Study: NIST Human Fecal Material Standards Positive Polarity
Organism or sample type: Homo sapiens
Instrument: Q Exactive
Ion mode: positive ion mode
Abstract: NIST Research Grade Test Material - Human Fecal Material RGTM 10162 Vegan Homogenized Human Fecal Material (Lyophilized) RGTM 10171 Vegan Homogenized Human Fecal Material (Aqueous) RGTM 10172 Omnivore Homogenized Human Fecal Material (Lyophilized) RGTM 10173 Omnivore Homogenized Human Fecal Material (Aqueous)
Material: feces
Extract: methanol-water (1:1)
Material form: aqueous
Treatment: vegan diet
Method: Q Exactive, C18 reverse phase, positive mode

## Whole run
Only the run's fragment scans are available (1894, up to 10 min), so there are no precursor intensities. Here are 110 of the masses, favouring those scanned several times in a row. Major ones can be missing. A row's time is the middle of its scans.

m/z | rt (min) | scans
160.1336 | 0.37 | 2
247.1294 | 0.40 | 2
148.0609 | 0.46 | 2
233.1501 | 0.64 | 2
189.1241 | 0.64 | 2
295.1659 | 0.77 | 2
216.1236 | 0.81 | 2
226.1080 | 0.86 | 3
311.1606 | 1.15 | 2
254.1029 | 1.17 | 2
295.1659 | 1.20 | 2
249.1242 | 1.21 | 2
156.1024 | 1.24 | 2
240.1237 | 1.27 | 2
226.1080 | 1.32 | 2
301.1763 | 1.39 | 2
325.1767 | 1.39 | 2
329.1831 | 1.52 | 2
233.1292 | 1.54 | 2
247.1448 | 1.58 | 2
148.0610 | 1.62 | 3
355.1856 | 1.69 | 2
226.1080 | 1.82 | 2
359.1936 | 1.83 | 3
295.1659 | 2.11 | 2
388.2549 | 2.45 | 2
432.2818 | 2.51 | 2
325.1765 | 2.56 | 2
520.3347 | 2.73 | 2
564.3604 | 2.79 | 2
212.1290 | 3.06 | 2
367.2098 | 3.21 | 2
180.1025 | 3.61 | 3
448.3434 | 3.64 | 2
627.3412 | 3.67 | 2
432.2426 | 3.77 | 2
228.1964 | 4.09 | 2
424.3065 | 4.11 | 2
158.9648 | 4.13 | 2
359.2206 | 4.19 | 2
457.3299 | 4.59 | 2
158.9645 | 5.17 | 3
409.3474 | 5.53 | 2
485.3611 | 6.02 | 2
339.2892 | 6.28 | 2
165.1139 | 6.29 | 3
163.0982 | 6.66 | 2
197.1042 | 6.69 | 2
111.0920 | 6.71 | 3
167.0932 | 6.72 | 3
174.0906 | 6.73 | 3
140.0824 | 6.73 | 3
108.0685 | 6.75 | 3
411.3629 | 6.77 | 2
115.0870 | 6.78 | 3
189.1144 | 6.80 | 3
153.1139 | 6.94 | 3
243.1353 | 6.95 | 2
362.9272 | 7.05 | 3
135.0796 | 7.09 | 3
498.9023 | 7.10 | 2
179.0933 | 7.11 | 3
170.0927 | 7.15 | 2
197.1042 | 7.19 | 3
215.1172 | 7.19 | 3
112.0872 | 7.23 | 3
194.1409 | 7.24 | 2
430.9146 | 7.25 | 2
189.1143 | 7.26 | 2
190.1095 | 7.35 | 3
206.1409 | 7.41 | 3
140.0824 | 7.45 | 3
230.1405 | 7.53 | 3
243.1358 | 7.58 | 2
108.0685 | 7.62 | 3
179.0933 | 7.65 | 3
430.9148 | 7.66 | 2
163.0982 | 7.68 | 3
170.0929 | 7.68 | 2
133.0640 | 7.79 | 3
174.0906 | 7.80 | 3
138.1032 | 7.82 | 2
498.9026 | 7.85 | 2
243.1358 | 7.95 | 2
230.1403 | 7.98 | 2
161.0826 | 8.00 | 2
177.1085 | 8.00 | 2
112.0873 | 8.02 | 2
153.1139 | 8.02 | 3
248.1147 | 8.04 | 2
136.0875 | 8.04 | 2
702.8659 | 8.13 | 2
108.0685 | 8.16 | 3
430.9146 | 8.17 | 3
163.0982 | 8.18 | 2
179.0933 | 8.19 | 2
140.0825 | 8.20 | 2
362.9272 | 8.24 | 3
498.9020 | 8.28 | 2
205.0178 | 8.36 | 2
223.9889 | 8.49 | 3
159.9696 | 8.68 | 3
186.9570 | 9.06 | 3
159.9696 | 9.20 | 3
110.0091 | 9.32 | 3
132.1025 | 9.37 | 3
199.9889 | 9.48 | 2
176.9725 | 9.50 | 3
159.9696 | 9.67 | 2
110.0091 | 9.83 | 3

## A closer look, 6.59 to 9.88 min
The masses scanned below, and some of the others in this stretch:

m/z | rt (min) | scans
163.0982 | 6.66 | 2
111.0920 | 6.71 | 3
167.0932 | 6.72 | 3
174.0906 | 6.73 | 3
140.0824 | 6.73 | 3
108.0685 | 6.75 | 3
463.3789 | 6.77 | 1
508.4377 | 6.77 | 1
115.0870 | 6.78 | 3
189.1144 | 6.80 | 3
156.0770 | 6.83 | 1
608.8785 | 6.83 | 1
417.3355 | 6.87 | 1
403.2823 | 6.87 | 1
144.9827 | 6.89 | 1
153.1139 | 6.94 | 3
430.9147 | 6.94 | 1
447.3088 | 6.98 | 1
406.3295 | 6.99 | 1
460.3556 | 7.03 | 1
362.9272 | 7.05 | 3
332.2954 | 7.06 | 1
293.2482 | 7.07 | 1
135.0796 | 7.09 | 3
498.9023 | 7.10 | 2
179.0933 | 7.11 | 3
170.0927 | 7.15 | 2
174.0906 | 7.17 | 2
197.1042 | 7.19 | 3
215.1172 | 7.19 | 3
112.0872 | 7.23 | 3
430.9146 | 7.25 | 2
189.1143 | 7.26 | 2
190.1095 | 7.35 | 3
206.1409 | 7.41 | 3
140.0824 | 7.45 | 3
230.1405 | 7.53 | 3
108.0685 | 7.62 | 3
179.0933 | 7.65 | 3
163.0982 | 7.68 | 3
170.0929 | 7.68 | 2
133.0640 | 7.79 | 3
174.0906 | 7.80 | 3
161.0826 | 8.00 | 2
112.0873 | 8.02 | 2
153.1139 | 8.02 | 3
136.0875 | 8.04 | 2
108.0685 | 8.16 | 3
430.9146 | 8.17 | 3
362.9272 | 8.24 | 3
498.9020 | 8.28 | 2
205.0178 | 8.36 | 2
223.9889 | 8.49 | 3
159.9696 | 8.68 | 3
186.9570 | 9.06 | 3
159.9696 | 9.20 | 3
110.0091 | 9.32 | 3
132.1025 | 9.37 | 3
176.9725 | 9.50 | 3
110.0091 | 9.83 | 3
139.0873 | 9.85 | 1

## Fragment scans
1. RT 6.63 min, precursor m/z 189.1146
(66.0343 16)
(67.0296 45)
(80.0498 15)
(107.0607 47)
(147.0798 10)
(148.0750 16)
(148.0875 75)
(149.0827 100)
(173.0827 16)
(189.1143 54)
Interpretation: Tentative composition C10H13N4+.
Peak assignments: 66.0343 = C4H4N+ loss of C6H9N3 | 67.0296 = C3H3N2+ loss of C7H10N2 | 80.0498 = C5H6N+ loss of C5H7N3 | 107.0607 = C6H7N2+ loss of C4H6N2 | 148.0750 = C7H8N4+• | 148.0875 = C8H10N3+ loss of C2H3N | 149.0827 = C7H9N4+ loss of C3H4 | 173.0827 = C9H9N4+ loss of CH4 | 189.1143 = C10H13N4+ precursor

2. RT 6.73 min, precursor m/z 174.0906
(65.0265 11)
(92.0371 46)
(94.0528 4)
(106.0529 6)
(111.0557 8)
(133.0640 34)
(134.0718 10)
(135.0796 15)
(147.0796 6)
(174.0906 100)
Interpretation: Mass differences fit HCN to 147.0796. Low-mass fragments fit 134.0718 C7H8N3+. No confident formula. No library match.

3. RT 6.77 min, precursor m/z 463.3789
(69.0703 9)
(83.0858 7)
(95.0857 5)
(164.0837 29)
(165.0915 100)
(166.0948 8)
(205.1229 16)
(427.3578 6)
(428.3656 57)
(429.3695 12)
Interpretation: Tentative composition C29H51O4+. Another ion of the same compound would help confirm this.
Peak assignments: 69.0703 = C5H9+ | 83.0858 = C6H11+ | 95.0857 = C7H11+ | 164.0837 = C10H12O2+• | 165.0915 = C10H13O2+ | 205.1229 = C13H17O2+ | 427.3578 = C29H47O2+ loss of 2 H2O | 428.3656 = C29H48O2+•

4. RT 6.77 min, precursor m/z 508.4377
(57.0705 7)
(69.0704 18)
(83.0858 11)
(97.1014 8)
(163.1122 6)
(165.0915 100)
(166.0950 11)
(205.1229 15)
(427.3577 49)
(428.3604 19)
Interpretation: Tentative composition C31H58NO4+.
Peak assignments: 57.0705 = C4H9+ | 69.0704 = C5H9+ | 83.0858 = C6H11+ | 97.1014 = C7H13+ | 163.1122 = C11H15O+ | 165.0915 = C10H13O2+ | 205.1229 = C13H17O2+ | 427.3577 = C29H47O2+

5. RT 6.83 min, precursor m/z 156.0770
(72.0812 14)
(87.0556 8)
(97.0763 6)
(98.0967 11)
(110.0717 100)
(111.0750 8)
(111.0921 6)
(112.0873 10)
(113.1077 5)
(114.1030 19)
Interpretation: [M+H]+ of C6H9N3O2; best candidate, uncertain: histidine, NC(Cc1c[nH]cn1)C(=O)O.
Possible structures for C6H9N3O2 [M+H]+ (probability): histidine, NC(Cc1c[nH]cn1)C(=O)O, p=0.62 | other, p=0.38
Peak assignments: 72.0812 = C4H10N+ loss of C2N2O2 | 87.0556 = C3H7N2O+ loss of C3H3NO | 97.0763 = C5H9N2+ loss of CHNO2 | 110.0717 = C5H8N3+ loss of CH2O2 | 112.0873 = C5H10N3+ loss of CO2

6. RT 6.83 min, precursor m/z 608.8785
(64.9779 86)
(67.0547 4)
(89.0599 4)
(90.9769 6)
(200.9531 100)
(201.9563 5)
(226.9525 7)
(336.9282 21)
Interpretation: Reads as inorganic or metal-containing ion.

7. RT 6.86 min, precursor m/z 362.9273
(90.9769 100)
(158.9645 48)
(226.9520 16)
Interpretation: Reads as salt cluster ion.

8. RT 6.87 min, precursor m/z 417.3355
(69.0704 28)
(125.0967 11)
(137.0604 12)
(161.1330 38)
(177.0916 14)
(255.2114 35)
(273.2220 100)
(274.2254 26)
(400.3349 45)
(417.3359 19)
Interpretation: C27H45O3+; most likely C27H44O3 as [M+H]+. No structure assigned. Class: Prenol lipids.
Possible structures for C27H44O3 [M+H]+ (probability): CC1CCC2(OC1)OC1CC3C4CCC5CCC(O)CC5(C)C4CCC3(C)C1C2C, p=0.08 | Tigogenin, CC1CCC2(OC1)OC1CC3C4CCC5CC(O)CCC5(C)C4CCC3(C)C1C2C, p=0.07 | other, p=0.85
Peak assignments: 69.0704 = C5H9+ | 125.0967 = C8H13O+ | 137.0604 = C8H9O2+ | 161.1330 = C12H17+ | 177.0916 = C11H13O2+ | 255.2114 = C19H27+ loss of C8H18O3 | 273.2220 = C19H29O+ loss of C8H16O2 | 400.3349 = C27H44O2+• | 417.3359 = C27H45O3+ precursor

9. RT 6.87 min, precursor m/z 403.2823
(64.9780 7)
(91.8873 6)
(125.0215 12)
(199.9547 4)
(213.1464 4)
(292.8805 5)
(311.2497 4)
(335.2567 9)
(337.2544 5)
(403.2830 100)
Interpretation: Tentative composition C23H40NaO4+. This scan alone may not settle the call.

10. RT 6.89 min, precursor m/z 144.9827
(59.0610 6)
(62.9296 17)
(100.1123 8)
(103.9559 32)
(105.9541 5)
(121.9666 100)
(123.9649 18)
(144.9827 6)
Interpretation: Reads as inorganic or metal-containing ion.

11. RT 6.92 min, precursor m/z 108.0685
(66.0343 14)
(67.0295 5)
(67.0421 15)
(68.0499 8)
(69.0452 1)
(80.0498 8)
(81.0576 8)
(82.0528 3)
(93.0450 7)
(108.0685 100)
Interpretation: Mass differences fit HCN to 81.0576. Low-mass fragments fit 93.0450 C5H5N2+, 80.0498 C5H6N+, 69.0452 C3H5N2+, 68.0499 C4H6N+, 67.0295 C3H3N2+, 66.0343 C4H4N+. No confident formula. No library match.

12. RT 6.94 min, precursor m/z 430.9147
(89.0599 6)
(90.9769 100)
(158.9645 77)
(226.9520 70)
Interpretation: Reads as salt cluster ion.

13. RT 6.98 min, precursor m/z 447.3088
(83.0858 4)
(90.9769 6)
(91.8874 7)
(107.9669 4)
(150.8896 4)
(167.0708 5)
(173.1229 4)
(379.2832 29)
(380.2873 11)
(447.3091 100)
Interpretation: Composition C25H44NaO5+; not identified further. Another ion of the same compound would help confirm this.

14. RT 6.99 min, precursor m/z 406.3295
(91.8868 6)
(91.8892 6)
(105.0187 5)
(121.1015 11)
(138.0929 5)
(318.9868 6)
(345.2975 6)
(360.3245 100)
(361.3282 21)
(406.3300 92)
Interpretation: Composition C23H45NNaO3+; not identified further. This scan alone may not settle the call.
Possible structures for C23H45NO3 [M+Na]+ (probability): Serinolamide A, CCCCCCCCCCCCCC=CCCC(=O)N(C)C(CO)COC, p=0.18 | 11-(dodecanoylamino)undecanoic acid, CCCCCCCCCCCC(=O)NCCCCCCCCCCC(=O)O, p=0.04 | other, p=0.78
Peak assignments: 121.1015 = C9H13+ | 360.3245 = C22H43NNaO+ loss of CH2O2 | 406.3300 = C23H45NNaO3+ precursor

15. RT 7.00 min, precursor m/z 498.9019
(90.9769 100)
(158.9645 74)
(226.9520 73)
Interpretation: Reads as salt cluster ion.

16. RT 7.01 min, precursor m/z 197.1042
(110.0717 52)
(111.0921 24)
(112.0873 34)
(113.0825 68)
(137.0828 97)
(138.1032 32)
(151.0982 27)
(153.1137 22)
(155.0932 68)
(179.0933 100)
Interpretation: C8H13N4O2+; most likely C8H12N4O2 as [M+H]+. No structure assigned.
Peak assignments: 110.0717 = C5H8N3+ loss of C3H5NO2 | 111.0921 = C6H11N2+ loss of C2H2N2O2 | 112.0873 = C5H10N3+ loss of C3H3NO2 | 113.0825 = C4H9N4+ loss of C4H4O2 | 137.0828 = C6H9N4+ loss of C2H4O2 | 138.1032 = C7H12N3+ loss of CHNO2 | 151.0982 = C7H11N4+ loss of CH2O2 | 153.1137 = C7H13N4+ loss of CO2 | 155.0932 = C6H11N4O+ loss of C2H2O | 179.0933 = C8H11N4O+ loss of H2O

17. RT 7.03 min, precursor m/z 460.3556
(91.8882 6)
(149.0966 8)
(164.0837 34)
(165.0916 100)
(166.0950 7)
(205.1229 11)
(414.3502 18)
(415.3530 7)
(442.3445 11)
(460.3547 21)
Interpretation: Tentative composition C27H46N3O3+. This scan alone may not settle the call.
Peak assignments: 149.0966 = C10H13O+ | 164.0837 = C10H12O2+• | 165.0916 = C10H13O2+ | 205.1229 = C13H17O2+ | 414.3502 = C26H44N3O+ loss of CH2O2 | 442.3445 = C27H44N3O2+ loss of H2O | 460.3547 = C27H46N3O3+ precursor

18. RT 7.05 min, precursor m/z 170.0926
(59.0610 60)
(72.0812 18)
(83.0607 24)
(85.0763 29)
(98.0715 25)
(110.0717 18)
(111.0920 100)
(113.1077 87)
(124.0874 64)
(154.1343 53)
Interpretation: C7H12N3O2+; most likely C7H11N3O2 as [M+H]+. No structure assigned.
Possible structures (probability): 1-Methyl-L-histidine, Cn1cnc(CC(N)C(=O)O)c1 as [M+H]+, p=0.06 | 3-methylhistidine, C[n+]1c[nH]cc1CC(N)C(=O)O as [M+H]+, p=0.06 | 2-(1H-imidazol-5-ylmethylamino)propanoic acid, CC(NCc1cnc[nH]1)C(=O)O as [M+H]+, p=0.04 | other, p=0.84
Peak assignments: 59.0610 = C2H7N2+ loss of C5H5NO2 | 72.0812 = C4H10N+ loss of C3H2N2O2 | 83.0607 = C4H7N2+ loss of C3H5NO2 | 85.0763 = C4H9N2+ loss of C3H3NO2 | 98.0715 = C4H8N3+ loss of C3H4O2 | 110.0717 = C5H8N3+ loss of C2H4O2 | 111.0920 = C6H11N2+ loss of CHNO2 | 124.0874 = C6H10N3+ loss of CH2O2

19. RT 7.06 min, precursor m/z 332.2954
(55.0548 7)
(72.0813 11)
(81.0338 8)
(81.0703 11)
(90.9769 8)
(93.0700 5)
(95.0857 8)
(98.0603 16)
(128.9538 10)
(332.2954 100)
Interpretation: A weak lead: FA 18:3 amide of pyrrolidine, C22H37NO, [M+H]+.
Peak assignments: 55.0548 = C4H7+ | 72.0813 = C4H10N+ | 81.0338 = C5H5O+ | 81.0703 = C6H9+ | 93.0700 = C7H9+ | 95.0857 = C7H11+ | 98.0603 = C5H8NO+ | 332.2954 = C22H38NO+ precursor

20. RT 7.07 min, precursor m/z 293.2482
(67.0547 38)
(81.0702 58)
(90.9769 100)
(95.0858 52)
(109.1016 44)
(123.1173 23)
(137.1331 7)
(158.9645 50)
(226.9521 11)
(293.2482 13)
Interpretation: Composition C19H33O2+; not identified further.
Peak assignments: 67.0547 = C5H7+ | 81.0702 = C6H9+ | 95.0858 = C7H11+ loss of C12H22O2 | 109.1016 = C8H13+ loss of C11H20O2 | 123.1173 = C9H15+ loss of C10H18O2 | 137.1331 = C10H17+ loss of C9H16O2 | 293.2482 = C19H33O2+ precursor

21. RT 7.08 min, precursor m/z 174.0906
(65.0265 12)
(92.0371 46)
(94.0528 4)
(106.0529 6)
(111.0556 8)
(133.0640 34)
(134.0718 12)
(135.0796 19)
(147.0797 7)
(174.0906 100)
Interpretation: Mass differences fit HCN to 147.0797. Low-mass fragments fit 134.0718 C7H8N3+. No confident formula. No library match.

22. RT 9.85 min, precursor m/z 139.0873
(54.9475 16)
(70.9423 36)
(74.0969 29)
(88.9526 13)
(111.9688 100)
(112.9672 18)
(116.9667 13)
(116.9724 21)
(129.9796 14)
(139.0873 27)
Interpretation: Low-mass fragments fit 74.0969 C4H12N+. No confident formula. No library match.

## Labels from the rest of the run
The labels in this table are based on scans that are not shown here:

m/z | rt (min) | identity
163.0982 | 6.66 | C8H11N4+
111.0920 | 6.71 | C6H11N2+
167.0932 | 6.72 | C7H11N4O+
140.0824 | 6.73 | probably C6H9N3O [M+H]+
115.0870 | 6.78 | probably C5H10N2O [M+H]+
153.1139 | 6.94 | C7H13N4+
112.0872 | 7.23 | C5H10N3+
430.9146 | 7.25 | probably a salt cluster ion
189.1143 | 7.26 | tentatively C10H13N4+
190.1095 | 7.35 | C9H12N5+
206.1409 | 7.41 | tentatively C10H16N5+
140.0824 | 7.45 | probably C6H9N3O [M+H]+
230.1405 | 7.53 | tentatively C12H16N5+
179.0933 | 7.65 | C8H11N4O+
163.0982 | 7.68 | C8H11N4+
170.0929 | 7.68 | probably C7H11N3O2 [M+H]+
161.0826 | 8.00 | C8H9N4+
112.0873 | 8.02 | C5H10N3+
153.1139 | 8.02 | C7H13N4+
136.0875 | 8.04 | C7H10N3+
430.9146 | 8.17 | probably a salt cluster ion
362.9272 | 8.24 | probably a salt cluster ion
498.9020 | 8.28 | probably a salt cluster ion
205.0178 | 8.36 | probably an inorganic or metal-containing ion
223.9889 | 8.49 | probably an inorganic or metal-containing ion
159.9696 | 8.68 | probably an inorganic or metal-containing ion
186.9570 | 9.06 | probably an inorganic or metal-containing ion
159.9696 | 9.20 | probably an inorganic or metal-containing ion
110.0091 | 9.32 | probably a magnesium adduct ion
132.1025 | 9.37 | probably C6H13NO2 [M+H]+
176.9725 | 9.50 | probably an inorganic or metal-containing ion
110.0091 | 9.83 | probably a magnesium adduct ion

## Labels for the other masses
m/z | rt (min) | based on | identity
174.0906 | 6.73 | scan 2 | unlabelled
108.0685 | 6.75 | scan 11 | unlabelled
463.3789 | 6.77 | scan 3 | tentatively C29H51O4+
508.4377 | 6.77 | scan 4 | tentatively C31H58NO4+
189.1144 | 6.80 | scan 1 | tentatively C10H13N4+
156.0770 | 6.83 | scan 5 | tentatively histidine, C6H9N3O2 [M+H]+
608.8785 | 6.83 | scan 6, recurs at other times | probably an inorganic or metal-containing ion (perhaps background, or a peak's tail)
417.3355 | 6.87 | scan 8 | probably C27H44O3 [M+H]+
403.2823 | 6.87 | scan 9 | tentatively C23H40NaO4+
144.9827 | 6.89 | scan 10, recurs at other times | probably an inorganic or metal-containing ion (perhaps background, or a peak's tail)
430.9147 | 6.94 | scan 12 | probably a salt cluster ion
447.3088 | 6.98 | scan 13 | probably C25H44NaO5+
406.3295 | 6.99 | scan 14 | probably C23H45NNaO3+
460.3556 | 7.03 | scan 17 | tentatively C27H46N3O3+
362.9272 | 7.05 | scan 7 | probably a salt cluster ion
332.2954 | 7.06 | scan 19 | tentatively FA 18:3 amide of pyrrolidine, C22H37NO [M+H]+
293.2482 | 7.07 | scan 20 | C19H33O2+
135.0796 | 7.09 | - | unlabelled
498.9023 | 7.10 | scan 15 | probably a salt cluster ion
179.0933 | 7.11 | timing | probably [M+H-H2O]+ of the molecule that gives 197.1042 (C8H12N4O2)
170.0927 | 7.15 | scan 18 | probably C7H11N3O2 [M+H]+
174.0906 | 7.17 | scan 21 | unlabelled
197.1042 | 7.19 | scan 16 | probably C8H12N4O2 [M+H]+
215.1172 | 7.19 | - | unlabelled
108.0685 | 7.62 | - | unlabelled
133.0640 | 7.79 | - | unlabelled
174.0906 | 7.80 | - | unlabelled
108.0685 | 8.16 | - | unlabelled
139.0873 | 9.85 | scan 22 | unlabelled

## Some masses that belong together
- At 7.19 min, 2 masses probably come from one molecule, C8H12N4O2: 197.1042 [M+H]+ and 179.0933 [M+H-H2O]+.